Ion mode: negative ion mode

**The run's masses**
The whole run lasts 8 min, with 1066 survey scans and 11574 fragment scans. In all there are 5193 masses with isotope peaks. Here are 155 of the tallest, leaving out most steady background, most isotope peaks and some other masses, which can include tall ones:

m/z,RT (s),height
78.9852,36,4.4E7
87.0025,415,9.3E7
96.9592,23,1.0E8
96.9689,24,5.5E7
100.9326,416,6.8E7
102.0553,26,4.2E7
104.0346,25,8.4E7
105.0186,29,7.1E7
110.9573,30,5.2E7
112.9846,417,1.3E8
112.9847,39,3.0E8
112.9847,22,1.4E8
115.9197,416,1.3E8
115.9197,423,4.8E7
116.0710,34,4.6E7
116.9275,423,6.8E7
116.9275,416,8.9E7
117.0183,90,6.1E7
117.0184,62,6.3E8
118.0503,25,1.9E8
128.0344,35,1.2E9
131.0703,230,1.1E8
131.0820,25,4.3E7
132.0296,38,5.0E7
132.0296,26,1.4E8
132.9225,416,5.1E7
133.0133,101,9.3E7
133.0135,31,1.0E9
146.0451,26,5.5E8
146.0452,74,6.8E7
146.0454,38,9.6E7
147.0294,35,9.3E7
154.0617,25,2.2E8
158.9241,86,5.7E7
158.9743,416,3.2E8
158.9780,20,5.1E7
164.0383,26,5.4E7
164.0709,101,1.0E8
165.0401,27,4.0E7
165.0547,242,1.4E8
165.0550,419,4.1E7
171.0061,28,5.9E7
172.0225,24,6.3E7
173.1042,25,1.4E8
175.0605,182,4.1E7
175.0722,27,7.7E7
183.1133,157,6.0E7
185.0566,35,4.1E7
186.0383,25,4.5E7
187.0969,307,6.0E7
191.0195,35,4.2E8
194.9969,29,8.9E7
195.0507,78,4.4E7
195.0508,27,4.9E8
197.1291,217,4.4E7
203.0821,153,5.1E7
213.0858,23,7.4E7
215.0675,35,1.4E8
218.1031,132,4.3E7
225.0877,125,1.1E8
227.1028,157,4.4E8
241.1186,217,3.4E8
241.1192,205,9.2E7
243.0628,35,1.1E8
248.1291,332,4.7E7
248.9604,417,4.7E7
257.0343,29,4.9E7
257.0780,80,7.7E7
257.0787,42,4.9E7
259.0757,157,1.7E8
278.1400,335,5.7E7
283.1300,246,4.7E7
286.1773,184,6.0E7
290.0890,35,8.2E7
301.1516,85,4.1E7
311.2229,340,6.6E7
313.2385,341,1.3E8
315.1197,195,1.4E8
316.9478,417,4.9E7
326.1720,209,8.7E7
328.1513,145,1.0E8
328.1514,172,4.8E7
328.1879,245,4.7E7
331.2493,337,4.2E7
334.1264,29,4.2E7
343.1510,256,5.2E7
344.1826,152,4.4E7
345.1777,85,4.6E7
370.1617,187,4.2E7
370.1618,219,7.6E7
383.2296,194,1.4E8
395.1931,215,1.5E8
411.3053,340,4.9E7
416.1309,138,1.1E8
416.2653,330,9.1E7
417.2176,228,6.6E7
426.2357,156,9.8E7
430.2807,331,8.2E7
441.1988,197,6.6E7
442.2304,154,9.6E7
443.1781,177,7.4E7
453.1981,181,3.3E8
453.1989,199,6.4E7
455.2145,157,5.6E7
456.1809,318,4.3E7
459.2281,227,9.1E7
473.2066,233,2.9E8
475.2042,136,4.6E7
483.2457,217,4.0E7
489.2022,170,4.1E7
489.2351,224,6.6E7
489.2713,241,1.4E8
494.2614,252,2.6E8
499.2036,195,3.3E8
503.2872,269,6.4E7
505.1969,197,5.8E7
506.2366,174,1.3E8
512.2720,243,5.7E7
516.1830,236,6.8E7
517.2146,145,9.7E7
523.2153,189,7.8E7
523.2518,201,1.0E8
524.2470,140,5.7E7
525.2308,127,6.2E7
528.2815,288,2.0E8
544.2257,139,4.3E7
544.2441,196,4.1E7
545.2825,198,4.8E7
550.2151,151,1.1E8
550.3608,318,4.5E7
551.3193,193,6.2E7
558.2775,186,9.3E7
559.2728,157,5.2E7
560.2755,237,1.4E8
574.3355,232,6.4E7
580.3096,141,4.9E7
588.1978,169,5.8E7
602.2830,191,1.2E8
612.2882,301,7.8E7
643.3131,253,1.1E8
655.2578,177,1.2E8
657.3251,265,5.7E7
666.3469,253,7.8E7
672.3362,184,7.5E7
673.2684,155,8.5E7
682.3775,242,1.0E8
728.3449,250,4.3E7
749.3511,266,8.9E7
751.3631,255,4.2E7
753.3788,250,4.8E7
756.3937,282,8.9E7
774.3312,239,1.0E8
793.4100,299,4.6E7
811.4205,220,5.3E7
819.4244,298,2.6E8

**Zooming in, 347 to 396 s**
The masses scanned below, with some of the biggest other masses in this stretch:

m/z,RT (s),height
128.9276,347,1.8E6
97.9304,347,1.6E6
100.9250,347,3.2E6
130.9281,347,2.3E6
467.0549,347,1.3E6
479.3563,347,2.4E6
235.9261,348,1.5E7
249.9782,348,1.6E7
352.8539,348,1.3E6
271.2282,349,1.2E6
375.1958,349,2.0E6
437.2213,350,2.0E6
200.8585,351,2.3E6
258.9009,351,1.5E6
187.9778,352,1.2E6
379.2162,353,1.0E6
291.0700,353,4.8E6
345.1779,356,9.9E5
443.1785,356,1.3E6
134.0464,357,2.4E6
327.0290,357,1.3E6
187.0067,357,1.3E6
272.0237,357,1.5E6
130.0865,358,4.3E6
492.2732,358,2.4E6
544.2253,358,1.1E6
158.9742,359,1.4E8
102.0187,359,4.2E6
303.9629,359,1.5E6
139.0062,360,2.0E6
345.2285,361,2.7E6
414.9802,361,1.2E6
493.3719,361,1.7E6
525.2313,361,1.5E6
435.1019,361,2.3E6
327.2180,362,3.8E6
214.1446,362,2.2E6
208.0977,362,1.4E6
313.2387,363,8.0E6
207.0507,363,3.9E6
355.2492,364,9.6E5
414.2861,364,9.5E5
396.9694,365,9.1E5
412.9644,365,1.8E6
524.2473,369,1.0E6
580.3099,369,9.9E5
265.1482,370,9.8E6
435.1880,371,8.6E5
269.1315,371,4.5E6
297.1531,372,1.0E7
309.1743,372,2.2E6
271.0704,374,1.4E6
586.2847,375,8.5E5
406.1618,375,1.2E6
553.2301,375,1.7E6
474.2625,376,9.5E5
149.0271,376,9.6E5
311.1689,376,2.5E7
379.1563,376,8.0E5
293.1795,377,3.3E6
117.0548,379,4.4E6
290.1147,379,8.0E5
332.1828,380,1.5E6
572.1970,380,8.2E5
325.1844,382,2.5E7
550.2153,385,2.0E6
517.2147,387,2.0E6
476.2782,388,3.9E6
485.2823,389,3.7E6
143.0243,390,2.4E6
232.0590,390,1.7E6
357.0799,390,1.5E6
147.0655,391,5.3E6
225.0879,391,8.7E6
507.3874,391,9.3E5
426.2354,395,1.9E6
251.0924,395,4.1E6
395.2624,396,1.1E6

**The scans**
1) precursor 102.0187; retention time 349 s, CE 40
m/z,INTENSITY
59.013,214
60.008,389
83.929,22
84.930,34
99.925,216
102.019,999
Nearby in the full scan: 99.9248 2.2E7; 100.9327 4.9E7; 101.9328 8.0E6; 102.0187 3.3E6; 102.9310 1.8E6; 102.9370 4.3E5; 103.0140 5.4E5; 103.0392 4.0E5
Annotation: Tentative composition C3H4NO3-. The spectrum may be mixed.
Fragment ions:
  m/z 59.013 C2H3O2- loss of HNCO
  m/z 60.008 CH2NO2- loss of C2H2O
  m/z 102.019 C3H4NO3- (precursor)

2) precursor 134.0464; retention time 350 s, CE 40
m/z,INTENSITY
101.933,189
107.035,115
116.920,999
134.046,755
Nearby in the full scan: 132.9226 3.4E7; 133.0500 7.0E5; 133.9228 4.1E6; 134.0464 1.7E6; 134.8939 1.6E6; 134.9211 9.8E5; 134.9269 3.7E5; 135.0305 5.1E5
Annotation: The ion is C5H4N5-. Some main peaks are unassigned, so the spectrum may be mixed. The spectrum may be mixed.

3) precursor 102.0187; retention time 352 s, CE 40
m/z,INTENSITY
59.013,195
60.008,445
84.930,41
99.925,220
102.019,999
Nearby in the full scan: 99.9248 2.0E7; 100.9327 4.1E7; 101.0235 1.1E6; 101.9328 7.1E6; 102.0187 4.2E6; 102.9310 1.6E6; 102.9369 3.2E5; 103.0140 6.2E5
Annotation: Tentative composition C3H4NO3-. The spectrum may be mixed.
Fragment ions:
  m/z 59.013 C2H3O2- loss of HNCO
  m/z 60.008 CH2NO2- loss of C2H2O
  m/z 102.019 C3H4NO3- (precursor)

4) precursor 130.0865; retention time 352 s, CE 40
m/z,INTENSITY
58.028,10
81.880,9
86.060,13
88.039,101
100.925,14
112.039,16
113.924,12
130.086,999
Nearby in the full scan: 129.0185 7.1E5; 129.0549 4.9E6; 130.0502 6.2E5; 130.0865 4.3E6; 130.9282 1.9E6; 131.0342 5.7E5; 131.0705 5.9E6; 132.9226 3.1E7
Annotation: The ion is C6H12NO2-.
Fragment ions:
  m/z 58.028 C2H4NO- loss of C4H8O
  m/z 86.060 C4H8NO- loss of C2H4O
  m/z 88.039 C3H6NO2- loss of C3H6
  m/z 130.086 C6H12NO2- (precursor)

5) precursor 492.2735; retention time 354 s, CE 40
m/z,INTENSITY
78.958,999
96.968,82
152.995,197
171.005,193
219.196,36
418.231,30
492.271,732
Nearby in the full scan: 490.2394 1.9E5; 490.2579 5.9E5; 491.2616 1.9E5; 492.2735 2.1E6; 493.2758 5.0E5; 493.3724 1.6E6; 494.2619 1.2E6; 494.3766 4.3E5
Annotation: Ion C23H43NO8P-, likely [M-H]- of C23H44NO8P; structure open.
Fragment ions:
  m/z 78.958 O3P-
  m/z 96.968 H2O4P-
  m/z 152.995 C3H6O5P-
  m/z 171.005 C3H8O6P-
  m/z 492.271 C23H43NO8P- (precursor)

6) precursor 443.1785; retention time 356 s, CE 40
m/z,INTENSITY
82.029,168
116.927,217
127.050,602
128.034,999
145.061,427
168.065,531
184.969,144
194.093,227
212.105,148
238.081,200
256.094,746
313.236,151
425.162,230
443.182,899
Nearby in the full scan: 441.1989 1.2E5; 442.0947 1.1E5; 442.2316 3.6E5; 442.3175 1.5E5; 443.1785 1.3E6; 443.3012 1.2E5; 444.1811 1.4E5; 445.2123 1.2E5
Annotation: Reads as magnesium adduct ion (MgC16H34NO9Cl-).

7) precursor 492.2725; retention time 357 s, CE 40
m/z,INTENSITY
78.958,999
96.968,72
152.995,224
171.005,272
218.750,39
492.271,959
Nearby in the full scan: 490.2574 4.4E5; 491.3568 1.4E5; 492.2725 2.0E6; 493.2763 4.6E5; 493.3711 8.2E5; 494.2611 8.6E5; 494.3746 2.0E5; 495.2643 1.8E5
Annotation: Ion C23H43NO8P-, likely [M-H]- of C23H44NO8P; structure open.
Fragment ions:
  m/z 78.958 O3P-
  m/z 96.968 H2O4P-
  m/z 152.995 C3H6O5P-
  m/z 171.005 C3H8O6P-
  m/z 492.271 C23H43NO8P- (precursor)

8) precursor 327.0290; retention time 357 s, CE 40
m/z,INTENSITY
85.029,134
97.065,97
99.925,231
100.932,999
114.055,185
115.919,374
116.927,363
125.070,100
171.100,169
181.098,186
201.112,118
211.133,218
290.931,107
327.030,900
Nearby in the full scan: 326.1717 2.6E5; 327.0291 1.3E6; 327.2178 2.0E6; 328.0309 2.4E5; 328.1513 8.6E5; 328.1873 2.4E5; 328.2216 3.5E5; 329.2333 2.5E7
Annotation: Small ions: 114.055 C5H8NO2-, 85.029 C4H5O2-. The spectrum may be mixed.

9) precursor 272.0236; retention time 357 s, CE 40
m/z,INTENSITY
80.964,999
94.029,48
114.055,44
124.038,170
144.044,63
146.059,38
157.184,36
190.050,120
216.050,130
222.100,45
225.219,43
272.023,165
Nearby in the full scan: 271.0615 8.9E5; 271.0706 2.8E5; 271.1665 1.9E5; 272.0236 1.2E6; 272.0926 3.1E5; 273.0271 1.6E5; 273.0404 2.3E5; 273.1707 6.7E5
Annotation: Ranked ion formulas (unconfirmed): C10H10NO6S- 0.87. Assuming C10H10NO6S-: assigned ions: 190.050 C10H8NO3-, 144.044 C9H6NO-, 124.038 C6H6NO2-, 94.029 C5H4NO-, 80.964 HO3S-.

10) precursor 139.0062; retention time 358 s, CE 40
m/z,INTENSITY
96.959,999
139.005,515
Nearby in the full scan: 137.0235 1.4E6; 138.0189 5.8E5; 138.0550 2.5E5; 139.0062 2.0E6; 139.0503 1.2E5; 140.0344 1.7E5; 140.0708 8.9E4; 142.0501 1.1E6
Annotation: Ion C3H7O4S-, likely [M-H]- of C3H8O4S; structure open. A better scan would help confirm this.
Chance of each structure for C3H8O4S [M-H]-:
  propyl hydrogen sulfate, CCCOS(=O)(=O)O, p=0.11
  propan-2-yl hydrogen sulfate, CC(C)OS(=O)(=O)O, p=0.06
  3-hydroxypropane-1-sulfonic acid, O=S(=O)(O)CCCO, p=0.03
  something else, p=0.80
Fragment ions:
  m/z 96.959 HO4S- loss of C3H6
  m/z 139.005 C3H7O4S- (precursor)

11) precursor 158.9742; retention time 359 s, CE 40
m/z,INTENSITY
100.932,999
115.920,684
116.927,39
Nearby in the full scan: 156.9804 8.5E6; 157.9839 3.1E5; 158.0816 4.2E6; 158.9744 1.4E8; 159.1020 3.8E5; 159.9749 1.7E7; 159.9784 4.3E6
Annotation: Reads as inorganic or metal-containing ion.

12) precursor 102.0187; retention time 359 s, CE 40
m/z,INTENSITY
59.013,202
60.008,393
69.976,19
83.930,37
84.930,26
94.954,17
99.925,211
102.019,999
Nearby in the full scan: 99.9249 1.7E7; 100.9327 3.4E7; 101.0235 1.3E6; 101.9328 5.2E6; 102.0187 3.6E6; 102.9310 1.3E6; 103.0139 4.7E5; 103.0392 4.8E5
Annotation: Losses from the precursor: C2H2O to 60.008, HNCO to 59.013. Small ions: 59.013 C2H3O2-. The spectrum may be mixed.

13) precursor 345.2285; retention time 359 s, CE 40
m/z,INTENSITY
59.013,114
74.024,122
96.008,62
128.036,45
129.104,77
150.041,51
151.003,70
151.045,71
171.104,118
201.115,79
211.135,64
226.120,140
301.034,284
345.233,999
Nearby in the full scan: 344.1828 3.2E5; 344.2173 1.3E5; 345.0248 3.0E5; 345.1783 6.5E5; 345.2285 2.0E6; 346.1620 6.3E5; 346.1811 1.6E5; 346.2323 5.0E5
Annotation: Small ions: 96.008 C4H2NO2-, 74.024 C2H4NO2-, 59.013 C2H3O2-.

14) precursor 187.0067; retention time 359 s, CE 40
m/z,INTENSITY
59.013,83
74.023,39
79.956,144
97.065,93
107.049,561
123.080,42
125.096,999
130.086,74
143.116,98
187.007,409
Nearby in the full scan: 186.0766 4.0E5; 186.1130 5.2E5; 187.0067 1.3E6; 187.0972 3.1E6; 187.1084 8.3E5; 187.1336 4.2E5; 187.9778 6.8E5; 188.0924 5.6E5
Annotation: Ion C7H7O4S-, likely [M-H]- of C7H8O4S; structure open. The spectrum may be mixed.

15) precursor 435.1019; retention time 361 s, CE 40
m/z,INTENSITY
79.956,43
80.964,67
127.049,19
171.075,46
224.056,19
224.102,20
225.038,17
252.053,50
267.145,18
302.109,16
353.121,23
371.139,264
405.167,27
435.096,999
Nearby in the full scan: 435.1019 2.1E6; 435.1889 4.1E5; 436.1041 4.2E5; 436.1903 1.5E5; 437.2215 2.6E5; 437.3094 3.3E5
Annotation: Tentatively Cc1cc(C)c(Nc2cc(S(=O)(=O)O)c(N)c3c2C(=O)c2ccccc2C3=O)c(C)c1 (C23H20N2O5S, [M-H]-). Class: Anthracenes.
Chance of each structure for C23H20N2O5S [M-H]-:
  Cc1cc(C)c(Nc2cc(S(=O)(=O)O)c(N)c3c2C(=O)c2ccccc2C3=O)c(C)c1, p=0.55
  something else, p=0.45
Fragment ions:
  m/z 80.964 HO3S-
  m/z 171.075 C7H11N2O3-
  m/z 224.056 C10H10NO5-
  m/z 371.139 C23H19N2O3- loss of O2S
  m/z 435.096 C23H19N2O5S- (precursor)

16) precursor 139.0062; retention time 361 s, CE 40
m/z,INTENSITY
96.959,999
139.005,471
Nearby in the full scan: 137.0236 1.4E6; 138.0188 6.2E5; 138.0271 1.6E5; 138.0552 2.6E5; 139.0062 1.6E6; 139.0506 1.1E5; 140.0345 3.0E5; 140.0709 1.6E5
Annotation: Ion C3H7O4S-, likely [M-H]- of C3H8O4S; structure open.
Chance of each structure for C3H8O4S [M-H]-:
  propyl hydrogen sulfate, CCCOS(=O)(=O)O, p=0.14
  propan-2-yl hydrogen sulfate, CC(C)OS(=O)(=O)O, p=0.07
  3-hydroxypropane-1-sulfonic acid, O=S(=O)(O)CCCO, p=0.03
  something else, p=0.76
Fragment ions:
  m/z 96.959 HO4S- loss of C3H6
  m/z 139.005 C3H7O4S- (precursor)

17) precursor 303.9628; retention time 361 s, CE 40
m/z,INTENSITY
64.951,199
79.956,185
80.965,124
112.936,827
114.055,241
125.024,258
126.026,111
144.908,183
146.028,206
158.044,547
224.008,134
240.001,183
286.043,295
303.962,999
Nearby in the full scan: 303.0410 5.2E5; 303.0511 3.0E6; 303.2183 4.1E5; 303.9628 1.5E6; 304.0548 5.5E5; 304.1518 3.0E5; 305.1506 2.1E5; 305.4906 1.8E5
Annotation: No confident match or formula.

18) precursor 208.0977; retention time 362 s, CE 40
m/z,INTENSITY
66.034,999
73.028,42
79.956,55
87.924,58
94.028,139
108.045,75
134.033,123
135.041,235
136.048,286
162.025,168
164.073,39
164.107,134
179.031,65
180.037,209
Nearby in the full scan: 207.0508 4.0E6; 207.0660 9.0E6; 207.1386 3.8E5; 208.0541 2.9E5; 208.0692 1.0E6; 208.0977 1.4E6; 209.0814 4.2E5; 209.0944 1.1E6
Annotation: Ranked ion formulas (unconfirmed): C11H14NO3- 0.76. If right, neutral C11H15NO3, [M-H]-. Assuming C11H14NO3-: peaks explained: 164.107 C10H14NO-, 108.045 C6H6NO-, 94.028 C5H4NO-, 73.028 C3H5O2-, 66.034 C4H4N-. The spectrum may be mixed.

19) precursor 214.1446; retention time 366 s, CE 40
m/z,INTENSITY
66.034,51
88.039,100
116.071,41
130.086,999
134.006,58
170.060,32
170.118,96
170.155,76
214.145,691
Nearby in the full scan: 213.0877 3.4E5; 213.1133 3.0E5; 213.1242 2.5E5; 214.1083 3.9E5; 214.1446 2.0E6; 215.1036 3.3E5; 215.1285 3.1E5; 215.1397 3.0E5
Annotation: Ion C11H20NO3-, likely [M-H]- of C11H21NO3; structure open.
Chance of each structure for C11H21NO3 [M-H]-:
  4-methyl-2-(pentanoylamino)pentanoic acid, CCCCC(=O)NC(CC(C)C)C(=O)O (in silico), p=0.07
  Val-C6:0, CCCCCC(=O)NC(C(=O)O)C(C)C, p=0.04
  something else, p=0.89
Fragment ions:
  m/z 66.034 C4H4N-
  m/z 88.039 C3H6NO2-
  m/z 116.071 C5H10NO2- loss of C6H10O
  m/z 130.086 C6H12NO2- loss of C5H8O
  m/z 170.118 C9H16NO2- loss of C2H4O
  m/z 170.155 C10H20NO- loss of CO2
  m/z 214.145 C11H20NO3- (precursor)

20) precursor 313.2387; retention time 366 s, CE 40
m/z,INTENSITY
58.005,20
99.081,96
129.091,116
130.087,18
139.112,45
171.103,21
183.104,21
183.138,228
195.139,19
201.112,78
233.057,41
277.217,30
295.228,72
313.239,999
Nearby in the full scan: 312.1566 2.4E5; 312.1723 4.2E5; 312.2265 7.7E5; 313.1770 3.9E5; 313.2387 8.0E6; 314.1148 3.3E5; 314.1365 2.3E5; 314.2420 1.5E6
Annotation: The ion is C18H33O4-.
Fragment ions:
  m/z 99.081 C6H11O-
  m/z 129.091 C7H13O2-
  m/z 139.112 C9H15O-
  m/z 183.138 C11H19O2-
  m/z 195.139 C12H19O2-
  m/z 201.112 C10H17O4-
  m/z 277.217 C18H29O2- loss of 2 H2O
  m/z 295.228 C18H31O3- loss of H2O
  m/z 313.239 C18H33O4- (precursor)

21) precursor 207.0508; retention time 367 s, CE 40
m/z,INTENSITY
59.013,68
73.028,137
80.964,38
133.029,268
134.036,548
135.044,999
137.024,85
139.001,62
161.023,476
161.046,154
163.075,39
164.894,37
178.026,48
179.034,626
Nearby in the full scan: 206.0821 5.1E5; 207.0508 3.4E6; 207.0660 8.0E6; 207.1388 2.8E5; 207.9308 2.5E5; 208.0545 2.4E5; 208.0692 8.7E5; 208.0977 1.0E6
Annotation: Tentative composition C7H11O7-. This ion alone may not settle the call. The spectrum may be mixed.

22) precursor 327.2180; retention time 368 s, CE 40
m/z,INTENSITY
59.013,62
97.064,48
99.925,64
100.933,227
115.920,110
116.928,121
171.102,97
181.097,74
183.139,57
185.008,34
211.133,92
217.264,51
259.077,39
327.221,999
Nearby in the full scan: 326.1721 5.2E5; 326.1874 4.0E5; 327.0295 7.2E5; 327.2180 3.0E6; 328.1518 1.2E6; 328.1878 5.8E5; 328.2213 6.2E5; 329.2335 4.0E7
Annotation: Small ions: 59.013 C2H3O2-.

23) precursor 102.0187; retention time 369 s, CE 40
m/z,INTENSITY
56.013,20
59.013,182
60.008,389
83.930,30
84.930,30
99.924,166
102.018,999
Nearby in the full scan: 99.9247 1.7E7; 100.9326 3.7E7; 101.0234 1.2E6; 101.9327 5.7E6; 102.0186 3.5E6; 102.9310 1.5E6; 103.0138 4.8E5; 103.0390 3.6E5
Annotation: Tentative composition C3H4NO3-. The spectrum may be mixed.
Fragment ions:
  m/z 56.013 C2H2NO- loss of CH2O2
  m/z 59.013 C2H3O2- loss of HNCO
  m/z 60.008 CH2NO2- loss of C2H2O
  m/z 102.018 C3H4NO3- (precursor)

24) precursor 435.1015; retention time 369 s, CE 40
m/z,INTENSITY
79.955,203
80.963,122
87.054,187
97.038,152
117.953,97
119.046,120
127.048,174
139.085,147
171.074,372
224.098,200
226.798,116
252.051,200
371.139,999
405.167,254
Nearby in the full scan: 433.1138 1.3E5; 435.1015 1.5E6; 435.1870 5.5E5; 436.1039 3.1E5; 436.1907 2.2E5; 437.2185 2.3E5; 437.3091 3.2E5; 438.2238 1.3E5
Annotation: Tentatively Cc1cc(C)c(Nc2cc(S(=O)(=O)O)c(N)c3c2C(=O)c2ccccc2C3=O)c(C)c1 (C23H20N2O5S, [M-H]-).
Chance of each structure for C23H20N2O5S [M-H]-:
  Cc1cc(C)c(Nc2cc(S(=O)(=O)O)c(N)c3c2C(=O)c2ccccc2C3=O)c(C)c1, p=0.54
  something else, p=0.46
Fragment ions:
  m/z 80.963 HO3S-
  m/z 119.046 C3H7N2O3-
  m/z 371.139 C23H19N2O3- loss of O2S

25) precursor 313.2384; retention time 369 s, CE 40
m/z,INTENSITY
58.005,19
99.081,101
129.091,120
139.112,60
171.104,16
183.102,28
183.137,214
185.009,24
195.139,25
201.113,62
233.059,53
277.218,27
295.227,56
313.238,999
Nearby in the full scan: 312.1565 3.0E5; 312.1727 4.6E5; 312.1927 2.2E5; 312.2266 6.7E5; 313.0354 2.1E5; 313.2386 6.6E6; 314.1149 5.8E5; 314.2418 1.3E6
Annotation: Ion C18H33O4-, likely [M-H]- of C18H34O4; structure open. Class: Fatty Acyls.
Fragment ions:
  m/z 99.081 C6H11O-
  m/z 129.091 C7H13O2-
  m/z 139.112 C9H15O-
  m/z 183.102 C10H15O3-
  m/z 183.137 C11H19O2-
  m/z 195.139 C12H19O2-
  m/z 201.113 C10H17O4-
  m/z 295.227 C18H31O3- loss of H2O
  m/z 313.238 C18H33O4- (precursor)

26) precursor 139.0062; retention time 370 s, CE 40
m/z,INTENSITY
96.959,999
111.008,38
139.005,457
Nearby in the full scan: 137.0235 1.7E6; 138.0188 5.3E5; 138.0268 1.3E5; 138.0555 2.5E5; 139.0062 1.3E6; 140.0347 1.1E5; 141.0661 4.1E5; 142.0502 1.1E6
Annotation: Ion C3H7O4S-, likely [M-H]- of C3H8O4S; structure open. A better scan would help confirm this.
Chance of each structure for C3H8O4S [M-H]-:
  propyl hydrogen sulfate, CCCOS(=O)(=O)O, p=0.11
  propan-2-yl hydrogen sulfate, CC(C)OS(=O)(=O)O, p=0.06
  3-hydroxypropane-1-sulfonic acid, O=S(=O)(O)CCCO, p=0.03
  something else, p=0.80
Fragment ions:
  m/z 96.959 HO4S- loss of C3H6
  m/z 139.005 C3H7O4S- (precursor)

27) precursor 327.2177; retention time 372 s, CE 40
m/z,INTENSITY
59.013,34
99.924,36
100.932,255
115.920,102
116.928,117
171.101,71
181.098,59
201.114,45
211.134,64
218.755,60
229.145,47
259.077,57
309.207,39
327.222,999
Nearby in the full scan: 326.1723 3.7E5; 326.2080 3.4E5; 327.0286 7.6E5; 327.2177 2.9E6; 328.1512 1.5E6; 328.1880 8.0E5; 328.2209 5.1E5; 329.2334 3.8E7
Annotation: Losses from the precursor: H2O to 309.207. Small ions: 59.013 C2H3O2-.

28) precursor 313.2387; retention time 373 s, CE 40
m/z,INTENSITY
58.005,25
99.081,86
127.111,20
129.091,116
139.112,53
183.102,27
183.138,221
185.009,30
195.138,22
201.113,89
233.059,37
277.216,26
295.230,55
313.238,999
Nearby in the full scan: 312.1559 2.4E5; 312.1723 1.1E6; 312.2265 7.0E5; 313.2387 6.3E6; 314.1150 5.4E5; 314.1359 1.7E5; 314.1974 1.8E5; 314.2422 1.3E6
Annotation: Ion C18H33O4-, likely [M-H]- of C18H34O4; structure open.
Fragment ions:
  m/z 99.081 C6H11O-
  m/z 127.111 C8H15O-
  m/z 129.091 C7H13O2-
  m/z 139.112 C9H15O-
  m/z 183.102 C10H15O3-
  m/z 183.138 C11H19O2-
  m/z 195.138 C12H19O2-
  m/z 201.113 C10H17O4-
  m/z 277.216 C18H29O2- loss of 2 H2O
  m/z 313.238 C18H33O4- (precursor)

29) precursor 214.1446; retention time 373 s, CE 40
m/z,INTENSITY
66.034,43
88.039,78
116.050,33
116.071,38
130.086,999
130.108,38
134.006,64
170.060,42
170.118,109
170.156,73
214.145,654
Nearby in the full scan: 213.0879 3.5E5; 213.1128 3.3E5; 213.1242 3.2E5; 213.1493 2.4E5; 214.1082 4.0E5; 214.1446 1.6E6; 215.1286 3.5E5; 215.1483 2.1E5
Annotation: Ranked ion formulas (unconfirmed): C11H20NO3- 0.82. If right, neutral C11H21NO3, [M-H]-. Assuming C11H20NO3-: peaks explained: 170.118 C9H16NO2-, 130.086 C6H12NO2-, 88.039 C3H6NO2-, 66.034 C4H4N-.

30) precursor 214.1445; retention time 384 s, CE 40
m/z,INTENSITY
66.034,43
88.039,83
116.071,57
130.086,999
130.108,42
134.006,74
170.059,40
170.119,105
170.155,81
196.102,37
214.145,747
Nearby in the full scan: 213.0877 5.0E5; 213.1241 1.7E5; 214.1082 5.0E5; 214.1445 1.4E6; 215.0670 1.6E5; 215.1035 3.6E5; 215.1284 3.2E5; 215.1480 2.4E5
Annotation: Ranked ion formulas (unconfirmed): C11H20NO3- 0.82. If right, neutral C11H21NO3, [M-H]-. Assuming C11H20NO3-: assigned ions: 170.155 C10H20NO-, 130.086 C6H12NO2-, 116.071 C5H10NO2-, 88.039 C3H6NO2-, 66.034 C4H4N-.

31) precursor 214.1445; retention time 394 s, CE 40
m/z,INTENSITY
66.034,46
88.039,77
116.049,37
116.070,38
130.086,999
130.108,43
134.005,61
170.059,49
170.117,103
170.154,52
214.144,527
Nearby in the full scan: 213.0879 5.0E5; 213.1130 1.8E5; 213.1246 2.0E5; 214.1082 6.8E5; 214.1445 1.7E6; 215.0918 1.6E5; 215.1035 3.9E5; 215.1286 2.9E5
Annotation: Ion C11H20NO3-, likely [M-H]- of C11H21NO3; structure open. Class: Carboxylic acids and derivatives.
Chance of each structure for C11H21NO3 [M-H]-:
  4-methyl-2-(pentanoylamino)pentanoic acid, CCCCC(=O)NC(CC(C)C)C(=O)O (in silico), p=0.07
  Val-C6:0, CCCCCC(=O)NC(C(=O)O)C(C)C, p=0.04
  something else, p=0.89
Fragment ions:
  m/z 66.034 C4H4N-
  m/z 88.039 C3H6NO2-
  m/z 130.086 C6H12NO2- loss of C5H8O
  m/z 170.117 C9H16NO2- loss of C2H4O
  m/z 170.154 C10H20NO- loss of CO2
  m/z 214.144 C11H20NO3- (precursor)

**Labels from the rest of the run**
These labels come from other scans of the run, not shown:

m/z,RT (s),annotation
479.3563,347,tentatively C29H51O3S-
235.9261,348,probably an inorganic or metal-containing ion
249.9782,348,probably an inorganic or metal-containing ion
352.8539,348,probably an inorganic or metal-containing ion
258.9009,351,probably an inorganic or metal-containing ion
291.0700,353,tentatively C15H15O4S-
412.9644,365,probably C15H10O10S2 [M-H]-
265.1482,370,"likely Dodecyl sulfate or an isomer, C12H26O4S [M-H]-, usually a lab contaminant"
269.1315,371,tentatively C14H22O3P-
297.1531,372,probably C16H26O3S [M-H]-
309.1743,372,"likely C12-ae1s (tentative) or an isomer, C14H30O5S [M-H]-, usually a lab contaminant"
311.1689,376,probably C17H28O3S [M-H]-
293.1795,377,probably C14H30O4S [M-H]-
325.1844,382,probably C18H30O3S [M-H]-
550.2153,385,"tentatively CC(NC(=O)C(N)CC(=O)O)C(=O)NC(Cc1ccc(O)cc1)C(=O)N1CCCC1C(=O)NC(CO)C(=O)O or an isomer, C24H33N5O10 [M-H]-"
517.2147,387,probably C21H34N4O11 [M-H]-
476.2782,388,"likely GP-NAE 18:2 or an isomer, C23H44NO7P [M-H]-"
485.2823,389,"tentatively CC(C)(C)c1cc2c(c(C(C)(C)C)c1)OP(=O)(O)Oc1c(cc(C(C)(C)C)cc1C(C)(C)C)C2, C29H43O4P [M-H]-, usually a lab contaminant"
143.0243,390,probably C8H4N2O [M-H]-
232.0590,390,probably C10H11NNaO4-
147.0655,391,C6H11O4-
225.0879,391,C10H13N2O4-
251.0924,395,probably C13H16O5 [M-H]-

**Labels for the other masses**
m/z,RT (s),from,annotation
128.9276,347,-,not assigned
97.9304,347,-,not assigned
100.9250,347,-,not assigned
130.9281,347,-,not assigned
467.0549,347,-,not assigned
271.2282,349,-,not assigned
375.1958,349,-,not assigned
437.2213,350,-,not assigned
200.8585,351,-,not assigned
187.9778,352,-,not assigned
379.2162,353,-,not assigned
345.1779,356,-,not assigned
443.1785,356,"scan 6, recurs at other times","probably a magnesium adduct ion (perhaps background, or a peak's tail)"
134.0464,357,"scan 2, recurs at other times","probably C5H4N5- (the spectrum may be mixed) (perhaps background, or a peak's tail)"
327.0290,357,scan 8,not assigned
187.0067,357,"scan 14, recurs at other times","probably C7H8O4S [M-H]- (the spectrum may be mixed) (perhaps background, or a peak's tail)"
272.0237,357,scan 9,not assigned
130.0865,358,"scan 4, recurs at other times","C6H12NO2- (perhaps background, or a peak's tail)"
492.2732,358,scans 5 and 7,probably C23H44NO8P [M-H]-
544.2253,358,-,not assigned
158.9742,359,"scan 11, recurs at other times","probably an inorganic or metal-containing ion (perhaps background, or a peak's tail)"
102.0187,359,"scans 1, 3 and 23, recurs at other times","tentatively C3H4NO3- (the spectrum may be mixed) (perhaps background, or a peak's tail)"
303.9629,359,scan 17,not assigned
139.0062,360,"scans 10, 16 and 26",probably C3H8O4S [M-H]-
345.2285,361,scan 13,not assigned
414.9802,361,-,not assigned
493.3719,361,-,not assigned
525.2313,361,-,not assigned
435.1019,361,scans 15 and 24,"tentatively Cc1cc(C)c(Nc2cc(S(=O)(=O)O)c(N)c3c2C(=O)c2ccccc2C3=O)c(C)c1, C23H20N2O5S [M-H]-"
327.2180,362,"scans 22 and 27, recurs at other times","not assigned (perhaps background, or a peak's tail)"
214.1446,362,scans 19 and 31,probably C11H21NO3 [M-H]-
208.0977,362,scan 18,not assigned
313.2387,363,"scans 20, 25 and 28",probably C18H34O4 [M-H]-
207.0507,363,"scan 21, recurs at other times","tentatively C7H11O7- (the spectrum may be mixed) (perhaps background, or a peak's tail)"
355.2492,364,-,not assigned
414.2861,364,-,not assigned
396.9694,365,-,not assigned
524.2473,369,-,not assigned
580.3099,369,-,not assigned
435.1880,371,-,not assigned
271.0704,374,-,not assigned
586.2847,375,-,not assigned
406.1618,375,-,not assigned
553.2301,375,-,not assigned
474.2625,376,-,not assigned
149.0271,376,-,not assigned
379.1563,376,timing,probably [M-H+HCOONa]- of the molecule that gives 311.1689 (C17H28O3S)
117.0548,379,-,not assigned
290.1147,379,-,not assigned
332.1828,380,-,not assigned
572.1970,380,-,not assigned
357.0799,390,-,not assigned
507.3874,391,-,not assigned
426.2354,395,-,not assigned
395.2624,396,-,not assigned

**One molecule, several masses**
- At 376 s, 2 masses probably come from one molecule, C17H28O3S: 311.1689 [M-H]- and 379.1563 [M-H+HCOONa]-.